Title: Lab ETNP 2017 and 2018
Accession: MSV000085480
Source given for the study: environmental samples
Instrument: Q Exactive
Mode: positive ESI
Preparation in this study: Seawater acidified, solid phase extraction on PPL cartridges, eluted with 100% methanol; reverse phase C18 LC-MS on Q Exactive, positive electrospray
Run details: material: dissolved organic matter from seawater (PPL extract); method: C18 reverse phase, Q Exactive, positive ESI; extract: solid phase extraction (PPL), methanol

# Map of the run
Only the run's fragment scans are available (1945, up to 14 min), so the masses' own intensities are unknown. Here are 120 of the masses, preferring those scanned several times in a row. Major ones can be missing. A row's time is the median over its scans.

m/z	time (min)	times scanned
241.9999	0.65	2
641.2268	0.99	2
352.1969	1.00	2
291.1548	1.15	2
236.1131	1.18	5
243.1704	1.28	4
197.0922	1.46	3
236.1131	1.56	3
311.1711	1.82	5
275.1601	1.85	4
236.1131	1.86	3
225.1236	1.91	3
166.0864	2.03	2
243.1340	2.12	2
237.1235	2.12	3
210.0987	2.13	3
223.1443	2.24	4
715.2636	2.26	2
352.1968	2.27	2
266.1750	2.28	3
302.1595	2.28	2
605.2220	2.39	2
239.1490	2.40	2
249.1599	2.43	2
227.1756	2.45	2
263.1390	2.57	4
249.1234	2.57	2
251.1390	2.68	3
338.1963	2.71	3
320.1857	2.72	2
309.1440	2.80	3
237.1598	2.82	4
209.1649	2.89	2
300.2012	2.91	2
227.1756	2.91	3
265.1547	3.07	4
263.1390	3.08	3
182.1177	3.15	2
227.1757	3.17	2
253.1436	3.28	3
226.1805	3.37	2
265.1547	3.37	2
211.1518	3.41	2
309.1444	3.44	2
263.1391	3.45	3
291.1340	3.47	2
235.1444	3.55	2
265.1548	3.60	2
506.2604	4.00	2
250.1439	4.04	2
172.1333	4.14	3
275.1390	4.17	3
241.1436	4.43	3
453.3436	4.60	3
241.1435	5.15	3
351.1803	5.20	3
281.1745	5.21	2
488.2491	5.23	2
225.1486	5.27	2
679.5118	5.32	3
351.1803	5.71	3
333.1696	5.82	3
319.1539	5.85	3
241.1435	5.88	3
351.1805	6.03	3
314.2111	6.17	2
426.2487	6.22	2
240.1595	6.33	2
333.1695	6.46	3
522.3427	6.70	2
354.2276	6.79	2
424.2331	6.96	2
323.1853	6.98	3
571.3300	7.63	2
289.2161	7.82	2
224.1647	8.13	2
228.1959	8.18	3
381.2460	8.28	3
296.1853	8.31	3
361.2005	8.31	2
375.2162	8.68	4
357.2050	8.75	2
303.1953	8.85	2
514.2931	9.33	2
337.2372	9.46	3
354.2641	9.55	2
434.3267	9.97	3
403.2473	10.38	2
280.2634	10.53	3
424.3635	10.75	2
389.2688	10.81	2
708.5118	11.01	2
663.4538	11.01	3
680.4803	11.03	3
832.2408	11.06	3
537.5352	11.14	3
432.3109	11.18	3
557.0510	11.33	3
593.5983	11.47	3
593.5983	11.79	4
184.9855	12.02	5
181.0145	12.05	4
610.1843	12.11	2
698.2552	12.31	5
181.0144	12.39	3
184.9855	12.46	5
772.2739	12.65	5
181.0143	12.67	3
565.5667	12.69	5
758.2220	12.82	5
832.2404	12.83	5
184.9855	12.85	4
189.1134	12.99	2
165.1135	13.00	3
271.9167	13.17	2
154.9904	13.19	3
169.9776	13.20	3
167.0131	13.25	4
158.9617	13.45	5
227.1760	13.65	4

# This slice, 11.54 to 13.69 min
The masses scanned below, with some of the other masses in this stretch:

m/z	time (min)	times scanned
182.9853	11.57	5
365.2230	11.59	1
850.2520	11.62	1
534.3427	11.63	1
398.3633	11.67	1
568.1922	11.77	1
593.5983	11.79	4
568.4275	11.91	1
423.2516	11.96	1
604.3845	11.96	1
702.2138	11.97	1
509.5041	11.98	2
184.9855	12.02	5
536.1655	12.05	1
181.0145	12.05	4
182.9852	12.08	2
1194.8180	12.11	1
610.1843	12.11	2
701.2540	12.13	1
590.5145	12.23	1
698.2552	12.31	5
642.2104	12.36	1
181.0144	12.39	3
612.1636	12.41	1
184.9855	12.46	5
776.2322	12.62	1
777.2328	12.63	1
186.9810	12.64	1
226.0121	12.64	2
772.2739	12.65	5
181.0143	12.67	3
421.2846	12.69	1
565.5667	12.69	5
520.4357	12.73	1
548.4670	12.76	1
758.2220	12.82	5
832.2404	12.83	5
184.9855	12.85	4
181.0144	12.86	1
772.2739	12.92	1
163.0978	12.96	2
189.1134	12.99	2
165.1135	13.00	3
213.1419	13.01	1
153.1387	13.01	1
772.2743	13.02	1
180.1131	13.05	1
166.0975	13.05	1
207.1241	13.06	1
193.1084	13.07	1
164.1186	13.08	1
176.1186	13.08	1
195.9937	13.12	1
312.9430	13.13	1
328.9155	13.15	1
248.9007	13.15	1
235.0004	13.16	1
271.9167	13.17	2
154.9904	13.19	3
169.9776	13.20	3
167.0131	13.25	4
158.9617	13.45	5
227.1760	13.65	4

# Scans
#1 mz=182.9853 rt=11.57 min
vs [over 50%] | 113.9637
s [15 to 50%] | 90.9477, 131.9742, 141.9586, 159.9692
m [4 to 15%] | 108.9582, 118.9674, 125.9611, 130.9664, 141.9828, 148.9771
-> Likely iron adduct ion: FeC5H7N2O2+.

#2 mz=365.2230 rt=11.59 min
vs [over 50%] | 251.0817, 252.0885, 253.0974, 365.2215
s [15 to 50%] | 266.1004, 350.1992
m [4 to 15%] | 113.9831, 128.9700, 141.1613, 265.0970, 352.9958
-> Ion C23H29N2O2+, likely [M+H]+ of C23H28N2O2; structure open. Class: Anthracenes.
Structure candidates for C23H28N2O2 [M+H]+, most likely first:
1-(methylamino)-4-(octylamino)anthracene-9,10-dione, CCCCCCCCNc1ccc(NC)c2c1C(=O)c1ccccc1C2=O, p=0.47
1-(2-ethylhexylamino)-4-(methylamino)anthracene-9,10-dione, CCCCC(CC)CNc1ccc(NC)c2c1C(=O)c1ccccc1C2=O, p=0.18
none of these, p=0.35
Peak formulas, by exact mass:
m/z 365.2215 C23H29N2O2+ precursor
m/z 350.1992 C22H26N2O2+•
m/z 265.0970 C16H13N2O2+ (C7H16 lost)
m/z 253.0974 C15H13N2O2+ (C8H16 lost)
m/z 252.0885 C15H12N2O2+•
m/z 251.0817 C15H11N2O2+ (C8H18 lost)

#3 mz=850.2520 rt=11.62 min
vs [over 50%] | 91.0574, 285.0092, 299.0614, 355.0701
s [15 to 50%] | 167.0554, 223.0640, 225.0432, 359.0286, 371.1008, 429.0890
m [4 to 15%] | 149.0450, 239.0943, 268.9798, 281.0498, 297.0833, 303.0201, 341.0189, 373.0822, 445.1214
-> Reads as siloxane background ion.

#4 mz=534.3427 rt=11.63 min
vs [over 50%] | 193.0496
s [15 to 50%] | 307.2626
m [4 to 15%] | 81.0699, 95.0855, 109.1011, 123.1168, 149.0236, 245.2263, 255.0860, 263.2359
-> Ion C30H48NO7+, likely [M+NH4]+ of C30H44O7; structure open.
Peak formulas, by exact mass:
m/z 307.2626 C20H35O2+
m/z 263.2359 C18H31O+
m/z 255.0860 C12H15O6+
m/z 245.2263 C18H29+
m/z 193.0496 C10H9O4+
m/z 149.0236 C8H5O3+
m/z 123.1168 C9H15+
m/z 109.1011 C8H13+
m/z 95.0855 C7H11+
m/z 81.0699 C6H9+

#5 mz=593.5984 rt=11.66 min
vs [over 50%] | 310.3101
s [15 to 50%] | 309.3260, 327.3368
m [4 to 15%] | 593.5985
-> [M+H]+ of C38H76N2O2; probably CCCCCCCCCCCCCCCCCC(=O)NCCNC(=O)CCCCCCCCCCCCCCCCC or a near isomer. Class: Fatty Acyls.
Peak formulas, by exact mass:
m/z 593.5985 C38H77N2O2+ precursor
m/z 327.3368 C20H43N2O+
m/z 310.3101 C20H40NO+
m/z 309.3260 C20H41N2+

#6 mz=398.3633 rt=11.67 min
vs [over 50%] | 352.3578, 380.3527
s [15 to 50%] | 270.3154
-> [M+H]+ of C24H47NO3; probably 6-(octadecylamino)-6-oxohexanoic acid, CCCCCCCCCCCCCCCCCCNC(=O)CCCCC(=O)O or a near isomer. Class: Fatty Acyls.
Peak formulas, by exact mass:
m/z 380.3527 C24H46NO2+ (H2O lost)
m/z 352.3578 C23H46NO+ (CH2O2 lost)
m/z 270.3154 C18H40N+ (C6H8O3 lost)

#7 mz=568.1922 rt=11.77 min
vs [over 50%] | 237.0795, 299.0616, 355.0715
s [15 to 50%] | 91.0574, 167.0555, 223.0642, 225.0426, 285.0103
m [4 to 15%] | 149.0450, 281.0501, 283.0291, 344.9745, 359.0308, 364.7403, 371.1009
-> Reads as siloxane background ion.

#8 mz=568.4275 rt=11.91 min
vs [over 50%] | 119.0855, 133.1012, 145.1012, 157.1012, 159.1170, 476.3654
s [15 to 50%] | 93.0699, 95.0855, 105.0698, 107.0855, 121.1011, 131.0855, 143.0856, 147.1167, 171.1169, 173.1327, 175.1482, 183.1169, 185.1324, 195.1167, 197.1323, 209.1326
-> By mass alone: 173.1327 C13H17+, 171.1169 C13H15+, 157.1012 C12H13+, 147.1167 C11H15+, 143.0856 C11H11+, 131.0855 C10H11+, 119.0855 C9H11+, 107.0855 C8H11+, 105.0698 C8H9+, 95.0855 C7H11+, 93.0699 C7H9+. Ranked ion formulas (unconfirmed): C36H59NO2P+, score 0.16. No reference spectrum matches.

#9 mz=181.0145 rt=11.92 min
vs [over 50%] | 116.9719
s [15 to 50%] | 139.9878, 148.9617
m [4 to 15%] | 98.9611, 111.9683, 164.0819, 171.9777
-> Reads as inorganic or metal-containing ion.

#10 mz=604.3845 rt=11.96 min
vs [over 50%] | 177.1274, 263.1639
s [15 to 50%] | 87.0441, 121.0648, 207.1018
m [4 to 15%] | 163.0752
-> Likely Cc1cc(CCC(=O)OCCOCCOCCOC(=O)CCc2cc(C)c(O)c(C(C)(C)C)c2)cc(C(C)(C)C)c1O (C34H50O8, [M+NH4]+). Class: Benzene and substituted derivatives.
Structure candidates for C34H50O8 [M+NH4]+, most likely first:
Cc1cc(CCC(=O)OCCOCCOCCOC(=O)CCc2cc(C)c(O)c(C(C)(C)C)c2)cc(C(C)(C)C)c1O, p=0.85
none of these, p=0.15
Peak formulas, by exact mass:
m/z 263.1639 C16H23O3+
m/z 207.1018 C12H15O3+
m/z 177.1274 C12H17O+
m/z 163.0752 C10H11O2+
m/z 121.0648 C8H9O+
m/z 87.0441 C4H7O2+

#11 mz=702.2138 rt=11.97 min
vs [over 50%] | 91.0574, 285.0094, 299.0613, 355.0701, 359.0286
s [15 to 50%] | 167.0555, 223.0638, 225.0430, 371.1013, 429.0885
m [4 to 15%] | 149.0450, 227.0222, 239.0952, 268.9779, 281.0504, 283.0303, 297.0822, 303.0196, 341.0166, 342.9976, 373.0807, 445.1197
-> Reads as siloxane background ion.

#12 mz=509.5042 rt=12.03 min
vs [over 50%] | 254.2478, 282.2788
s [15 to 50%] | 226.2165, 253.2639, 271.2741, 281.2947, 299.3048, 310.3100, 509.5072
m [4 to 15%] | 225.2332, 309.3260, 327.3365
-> Ion C32H65N2O2+, likely [M+H]+ of C32H64N2O2; structure open. Class: Fatty Acyls.
Structure candidates for C32H64N2O2 [M+H]+, most likely first:
N-[2-(tetradecanoylamino)ethyl]hexadecanamide, CCCCCCCCCCCCCCCC(=O)NCCNC(=O)CCCCCCCCCCCCC, p=0.50
none of these, p=0.50
Peak formulas, by exact mass:
m/z 509.5072 C32H65N2O2+ precursor
m/z 327.3365 C20H43N2O+ (C12H22O lost)
m/z 310.3100 C20H40NO+ (C12H25NO lost)
m/z 309.3260 C20H41N2+
m/z 299.3048 C18H39N2O+
m/z 282.2788 C18H36NO+
m/z 281.2947 C18H37N2+
m/z 271.2741 C16H35N2O+
m/z 254.2478 C16H32NO+
m/z 253.2639 C16H33N2+
m/z 226.2165 C14H28NO+
m/z 225.2332 C14H29N2+

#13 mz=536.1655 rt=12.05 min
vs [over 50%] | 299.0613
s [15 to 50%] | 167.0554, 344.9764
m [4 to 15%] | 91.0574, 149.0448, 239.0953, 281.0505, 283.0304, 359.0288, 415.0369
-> Reads as siloxane background ion.

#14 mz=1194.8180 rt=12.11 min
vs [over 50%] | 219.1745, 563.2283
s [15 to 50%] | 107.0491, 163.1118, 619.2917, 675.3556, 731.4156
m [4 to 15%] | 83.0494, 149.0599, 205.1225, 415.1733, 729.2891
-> Tentative composition C73H112NO12+.
Peak formulas, by exact mass:
m/z 731.4156 C44H59O9+
m/z 729.2891 C41H45O12+
m/z 415.1733 C23H27O7+
m/z 219.1745 C15H23O+
m/z 205.1225 C13H17O2+
m/z 163.1118 C11H15O+
m/z 149.0599 C9H9O2+
m/z 107.0491 C7H7O+
m/z 83.0494 C5H7O+

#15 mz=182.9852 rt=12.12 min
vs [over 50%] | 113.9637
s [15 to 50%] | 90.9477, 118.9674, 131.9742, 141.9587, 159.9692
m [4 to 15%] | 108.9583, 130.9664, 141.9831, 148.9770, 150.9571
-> Likely iron adduct ion: FeC5H7N2O2+.

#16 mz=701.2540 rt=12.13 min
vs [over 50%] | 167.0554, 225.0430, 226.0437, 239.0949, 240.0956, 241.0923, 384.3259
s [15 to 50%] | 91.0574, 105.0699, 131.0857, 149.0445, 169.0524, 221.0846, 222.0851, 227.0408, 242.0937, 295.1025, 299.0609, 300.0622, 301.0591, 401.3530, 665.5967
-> By mass alone: 149.0445 C5H9O5+, 131.0857 C10H11+, 105.0699 C8H9+. Formula: undetermined. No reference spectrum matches.

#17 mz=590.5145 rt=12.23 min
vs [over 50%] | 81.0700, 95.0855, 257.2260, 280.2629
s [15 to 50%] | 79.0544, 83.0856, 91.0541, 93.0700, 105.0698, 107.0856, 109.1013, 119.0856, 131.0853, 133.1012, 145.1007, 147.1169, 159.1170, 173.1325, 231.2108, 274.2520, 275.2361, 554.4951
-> Ion formula C37H68NO4+; adduct and structure open.
Peak formulas, by exact mass:
m/z 554.4951 C37H64NO2+ (2 H2O lost)
m/z 280.2629 C18H34NO+
m/z 275.2361 C19H31O+
m/z 274.2520 C19H32N+
m/z 257.2260 C19H29+
m/z 231.2108 C17H27+
m/z 173.1325 C13H17+
m/z 147.1169 C11H15+
m/z 131.0853 C10H11+
m/z 119.0856 C9H11+
m/z 109.1013 C8H13+
m/z 107.0856 C8H11+
m/z 105.0698 C8H9+
m/z 95.0855 C7H11+
m/z 93.0700 C7H9+
m/z 91.0541 C7H7+
m/z 83.0856 C6H11+
m/z 81.0700 C6H9+
m/z 79.0544 C6H7+

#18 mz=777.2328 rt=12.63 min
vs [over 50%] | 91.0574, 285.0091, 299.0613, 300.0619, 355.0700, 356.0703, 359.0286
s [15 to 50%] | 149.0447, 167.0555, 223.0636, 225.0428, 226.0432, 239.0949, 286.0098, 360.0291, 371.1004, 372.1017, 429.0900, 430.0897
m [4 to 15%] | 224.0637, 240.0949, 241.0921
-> Reads as siloxane background ion.

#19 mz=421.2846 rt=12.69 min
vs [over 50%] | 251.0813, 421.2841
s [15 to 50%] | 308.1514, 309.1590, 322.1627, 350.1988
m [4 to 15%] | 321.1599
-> Ion C27H37N2O2+, likely [M+H]+ of C27H36N2O2; structure open. Class: Anthracenes.
Structure candidates for C27H36N2O2 [M+H]+, most likely first:
1-(2-ethylhexylamino)-4-(pentylamino)anthracene-9,10-dione, CCCCCNc1ccc(NCC(CC)CCCC)c2c1C(=O)c1ccccc1C2=O, p=0.10
CCCCCCCCNc1ccc(NCCCCC)c2c1C(=O)c1ccccc1C2=O (in silico), p=0.09
CCCCC(CC)CNc1ccc(NCCC(C)C)c2c1C(=O)c1ccccc1C2=O, p=0.09
none of these, p=0.72
Peak formulas, by exact mass:
m/z 421.2841 C27H37N2O2+ precursor
m/z 350.1988 C22H26N2O2+•
m/z 321.1599 C20H21N2O2+ (C7H16 lost)
m/z 309.1590 C19H21N2O2+ (C8H16 lost)
m/z 308.1514 C19H20N2O2+•
m/z 251.0813 C15H11N2O2+ (C12H26 lost)

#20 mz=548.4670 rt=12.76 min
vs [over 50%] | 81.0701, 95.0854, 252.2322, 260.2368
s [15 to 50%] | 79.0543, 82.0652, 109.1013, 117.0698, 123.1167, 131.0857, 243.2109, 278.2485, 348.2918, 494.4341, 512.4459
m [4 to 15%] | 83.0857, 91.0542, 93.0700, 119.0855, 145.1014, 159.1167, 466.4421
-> Ion formula C34H62NO4+; adduct and structure open.
Peak formulas, by exact mass:
m/z 512.4459 C34H58NO2+ (2 H2O lost)
m/z 494.4341 C34H56NO+ (3 H2O lost)
m/z 466.4421 C33H56N+
m/z 278.2485 C18H32NO+
m/z 260.2368 C18H30N+
m/z 252.2322 C16H30NO+
m/z 243.2109 C18H27+
m/z 131.0857 C10H11+
m/z 123.1167 C9H15+
m/z 119.0855 C9H11+
m/z 117.0698 C9H9+
m/z 109.1013 C8H13+
m/z 95.0854 C7H11+
m/z 93.0700 C7H9+
m/z 91.0542 C7H7+
m/z 83.0857 C6H11+
m/z 82.0652 C5H8N+
m/z 81.0701 C6H9+
m/z 79.0543 C6H7+

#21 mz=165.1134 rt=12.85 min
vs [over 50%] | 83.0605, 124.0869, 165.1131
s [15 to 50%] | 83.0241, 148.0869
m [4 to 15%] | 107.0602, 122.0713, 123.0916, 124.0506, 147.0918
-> Ion formula C8H13N4+; adduct and structure open.
Peak formulas, by exact mass:
m/z 165.1131 C8H13N4+ precursor
m/z 148.0869 C8H10N3+ (NH3 lost)
m/z 124.0869 C6H10N3+ (C2H3N lost)
m/z 123.0916 C7H11N2+ (CH2N2 lost)
m/z 122.0713 C6H8N3+ (C2H5N lost)
m/z 107.0602 C6H7N2+ (C2H6N2 lost)
m/z 83.0605 C4H7N2+ (C4H6N2 lost)

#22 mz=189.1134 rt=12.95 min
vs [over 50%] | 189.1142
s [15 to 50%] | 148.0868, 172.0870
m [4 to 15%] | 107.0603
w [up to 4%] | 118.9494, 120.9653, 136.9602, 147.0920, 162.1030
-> Ion formula C10H13N4+; adduct and structure open.
Peak formulas, by exact mass:
m/z 189.1142 C10H13N4+ precursor
m/z 172.0870 C10H10N3+ (NH3 lost)
m/z 162.1030 C9H12N3+ (HCN lost)
m/z 148.0868 C8H10N3+ (C2H3N lost)
m/z 147.0920 C9H11N2+ (CH2N2 lost)
m/z 107.0603 C6H7N2+ (C4H6N2 lost)

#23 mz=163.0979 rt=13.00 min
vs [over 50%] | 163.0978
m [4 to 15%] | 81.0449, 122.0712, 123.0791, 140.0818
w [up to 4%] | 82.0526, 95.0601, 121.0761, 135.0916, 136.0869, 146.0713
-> Ion formula C8H11N4+; adduct and structure open.
Peak formulas, by exact mass:
m/z 163.0978 C8H11N4+ precursor
m/z 146.0713 C8H8N3+ (NH3 lost)
m/z 136.0869 C7H10N3+ (HCN lost)
m/z 123.0791 C6H9N3+•
m/z 122.0712 C6H8N3+ (C2H3N lost)
m/z 121.0761 C7H9N2+ (CH2N2 lost)
m/z 95.0601 C5H7N2+ (C3H4N2 lost)
m/z 81.0449 C4H5N2+ (C4H6N2 lost)

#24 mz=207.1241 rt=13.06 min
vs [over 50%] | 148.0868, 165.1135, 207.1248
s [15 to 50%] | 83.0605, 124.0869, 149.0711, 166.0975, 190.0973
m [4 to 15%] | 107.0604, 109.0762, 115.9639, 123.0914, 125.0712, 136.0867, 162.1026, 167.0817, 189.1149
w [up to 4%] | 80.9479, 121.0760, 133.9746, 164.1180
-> Ion formula C10H15N4O+; adduct and structure open.
Peak formulas, by exact mass:
m/z 207.1248 C10H15N4O+ precursor
m/z 190.0973 C10H12N3O+ (NH3 lost)
m/z 166.0975 C8H12N3O+ (C2H3N lost)
m/z 165.1135 C8H13N4+ (C2H2O lost)
m/z 164.1180 C9H14N3+ (HNCO lost)
m/z 162.1026 C9H12N3+ (CH3NO lost)
m/z 149.0711 C8H9N2O+ (C2H6N2 lost)
m/z 148.0868 C8H10N3+ (C2H5NO lost)
m/z 136.0867 C7H10N3+ (C3H5NO lost)
m/z 125.0712 C6H9N2O+ (C4H6N2 lost)
m/z 124.0869 C6H10N3+ (C4H5NO lost)
m/z 123.0914 C7H11N2+ (C3H4N2O lost)
m/z 121.0760 C7H9N2+ (C3H6N2O lost)
m/z 109.0762 C6H9N2+ (C4H6N2O lost)
m/z 107.0604 C6H7N2+ (C4H8N2O lost)
m/z 83.0605 C4H7N2+ (C6H8N2O lost)

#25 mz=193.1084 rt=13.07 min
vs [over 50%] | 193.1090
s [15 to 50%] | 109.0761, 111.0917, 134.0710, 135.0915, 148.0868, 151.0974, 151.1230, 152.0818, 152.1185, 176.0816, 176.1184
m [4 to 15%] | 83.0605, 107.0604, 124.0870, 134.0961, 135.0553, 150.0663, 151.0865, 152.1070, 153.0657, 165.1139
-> Tentative composition C9H13N4O+.
Peak formulas, by exact mass:
m/z 193.1090 C9H13N4O+ precursor
m/z 176.0816 C9H10N3O+ (NH3 lost)
m/z 165.1139 C8H13N4+ (CO lost)
m/z 152.0818 C7H10N3O+ (C2H3N lost)
m/z 151.0974 C7H11N4+ (C2H2O lost)
m/z 151.0865 C8H11N2O+ (CH2N2 lost)
m/z 150.0663 C7H8N3O+ (C2H5N lost)
m/z 148.0868 C8H10N3+ (CH3NO lost)
m/z 135.0915 C8H11N2+ (CH2N2O lost)
m/z 135.0553 C7H7N2O+ (C2H6N2 lost)
m/z 134.0710 C7H8N3+ (C2H5NO lost)
m/z 124.0870 C6H10N3+ (C3H3NO lost)
m/z 111.0917 C6H11N2+ (C3H2N2O lost)
m/z 109.0761 C6H9N2+ (C3H4N2O lost)
m/z 107.0604 C6H7N2+ (C3H6N2O lost)
m/z 83.0605 C4H7N2+ (C5H6N2O lost)

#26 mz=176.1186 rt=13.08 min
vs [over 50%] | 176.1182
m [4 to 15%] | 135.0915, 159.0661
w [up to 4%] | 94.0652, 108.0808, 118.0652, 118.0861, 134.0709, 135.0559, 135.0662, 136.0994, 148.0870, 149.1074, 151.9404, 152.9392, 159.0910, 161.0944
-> Ion formula C10H14N3+; adduct and structure open.
Peak formulas, by exact mass:
m/z 176.1182 C10H14N3+ precursor
m/z 161.0944 C9H11N3+•
m/z 159.0910 C10H11N2+ (NH3 lost)
m/z 149.1074 C9H13N2+ (HCN lost)
m/z 148.0870 C8H10N3+ (C2H4 lost)
m/z 136.0994 C8H12N2+•
m/z 135.0915 C8H11N2+ (C2H3N lost)
m/z 134.0709 C7H8N3+ (C3H6 lost)
m/z 118.0652 C8H8N+ (C2H6N2 lost)
m/z 108.0808 C7H10N+ (C3H4N2 lost)
m/z 94.0652 C6H8N+ (C4H6N2 lost)

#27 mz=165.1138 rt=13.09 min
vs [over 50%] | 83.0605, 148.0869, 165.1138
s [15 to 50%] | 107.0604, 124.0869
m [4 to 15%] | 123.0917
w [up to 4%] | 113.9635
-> Ion formula C8H13N4+; adduct and structure open.
Peak formulas, by exact mass:
m/z 165.1138 C8H13N4+ precursor
m/z 148.0869 C8H10N3+ (NH3 lost)
m/z 124.0869 C6H10N3+ (C2H3N lost)
m/z 123.0917 C7H11N2+ (CH2N2 lost)
m/z 107.0604 C6H7N2+ (C2H6N2 lost)
m/z 83.0605 C4H7N2+ (C4H6N2 lost)

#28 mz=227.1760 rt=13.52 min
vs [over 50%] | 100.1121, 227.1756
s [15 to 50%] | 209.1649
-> Ion formula C12H23N2O2+; adduct and structure open.
Peak formulas, by exact mass:
m/z 227.1756 C12H23N2O2+ precursor
m/z 209.1649 C12H21N2O+ (H2O lost)
m/z 100.1121 C6H14N+ (C6H9NO2 lost)

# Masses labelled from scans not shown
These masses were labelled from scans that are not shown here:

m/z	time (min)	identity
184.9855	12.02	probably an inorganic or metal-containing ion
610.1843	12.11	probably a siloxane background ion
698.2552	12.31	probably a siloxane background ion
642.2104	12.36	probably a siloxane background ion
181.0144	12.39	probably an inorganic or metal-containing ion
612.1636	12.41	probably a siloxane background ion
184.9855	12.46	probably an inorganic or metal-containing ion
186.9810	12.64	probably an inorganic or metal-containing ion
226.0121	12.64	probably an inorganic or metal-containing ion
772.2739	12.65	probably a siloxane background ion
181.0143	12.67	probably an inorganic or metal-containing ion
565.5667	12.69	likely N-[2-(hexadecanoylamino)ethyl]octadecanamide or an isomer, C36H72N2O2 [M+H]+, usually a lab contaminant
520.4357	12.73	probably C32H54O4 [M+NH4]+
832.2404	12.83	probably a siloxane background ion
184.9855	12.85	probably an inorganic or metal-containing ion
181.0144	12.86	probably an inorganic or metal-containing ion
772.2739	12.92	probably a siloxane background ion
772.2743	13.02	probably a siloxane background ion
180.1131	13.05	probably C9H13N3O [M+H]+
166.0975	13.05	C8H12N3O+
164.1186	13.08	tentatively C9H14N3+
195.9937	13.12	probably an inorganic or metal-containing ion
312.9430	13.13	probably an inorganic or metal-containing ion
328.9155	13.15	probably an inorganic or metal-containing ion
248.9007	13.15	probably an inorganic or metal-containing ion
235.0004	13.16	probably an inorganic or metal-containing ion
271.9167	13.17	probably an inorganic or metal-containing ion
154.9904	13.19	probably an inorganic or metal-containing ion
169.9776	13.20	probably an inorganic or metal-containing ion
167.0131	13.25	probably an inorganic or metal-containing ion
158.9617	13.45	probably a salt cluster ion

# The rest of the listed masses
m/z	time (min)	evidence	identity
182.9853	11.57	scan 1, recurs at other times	probably an iron adduct ion (perhaps background, or a peak's tail)
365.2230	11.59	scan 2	probably C23H28N2O2 [M+H]+
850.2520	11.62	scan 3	probably a siloxane background ion
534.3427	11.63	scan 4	probably C30H44O7 [M+NH4]+
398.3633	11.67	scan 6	likely 6-(octadecylamino)-6-oxohexanoic acid or an isomer, C24H47NO3 [M+H]+
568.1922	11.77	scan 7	probably a siloxane background ion
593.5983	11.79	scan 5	likely CCCCCCCCCCCCCCCCCC(=O)NCCNC(=O)CCCCCCCCCCCCCCCCC or an isomer, C38H76N2O2 [M+H]+, usually a lab contaminant
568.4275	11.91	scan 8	unknown
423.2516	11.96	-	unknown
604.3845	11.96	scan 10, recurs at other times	likely Cc1cc(CCC(=O)OCCOCCOCCOC(=O)CCc2cc(C)c(O)c(C(C)(C)C)c2)cc(C(C)(C)C)c1O, C34H50O8 [M+NH4]+, usually a lab contaminant (perhaps background, or a peak's tail)
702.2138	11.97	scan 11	probably a siloxane background ion
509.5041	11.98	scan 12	probably C32H64N2O2 [M+H]+
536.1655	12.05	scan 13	probably a siloxane background ion
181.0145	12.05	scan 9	probably an inorganic or metal-containing ion
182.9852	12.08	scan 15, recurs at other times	probably an iron adduct ion (perhaps background, or a peak's tail)
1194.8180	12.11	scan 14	tentatively C73H112NO12+
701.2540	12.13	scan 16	unknown
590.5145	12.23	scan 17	C37H68NO4+
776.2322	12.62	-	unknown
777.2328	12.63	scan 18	probably a siloxane background ion
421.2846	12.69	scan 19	probably C27H36N2O2 [M+H]+
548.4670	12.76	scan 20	C34H62NO4+
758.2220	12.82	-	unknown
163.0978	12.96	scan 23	C8H11N4+
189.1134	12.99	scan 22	C10H13N4+
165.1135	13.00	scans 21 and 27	C8H13N4+
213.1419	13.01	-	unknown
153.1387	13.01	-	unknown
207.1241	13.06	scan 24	C10H15N4O+
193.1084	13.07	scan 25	tentatively C9H13N4O+
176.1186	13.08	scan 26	C10H14N3+
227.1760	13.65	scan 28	C12H23N2O2+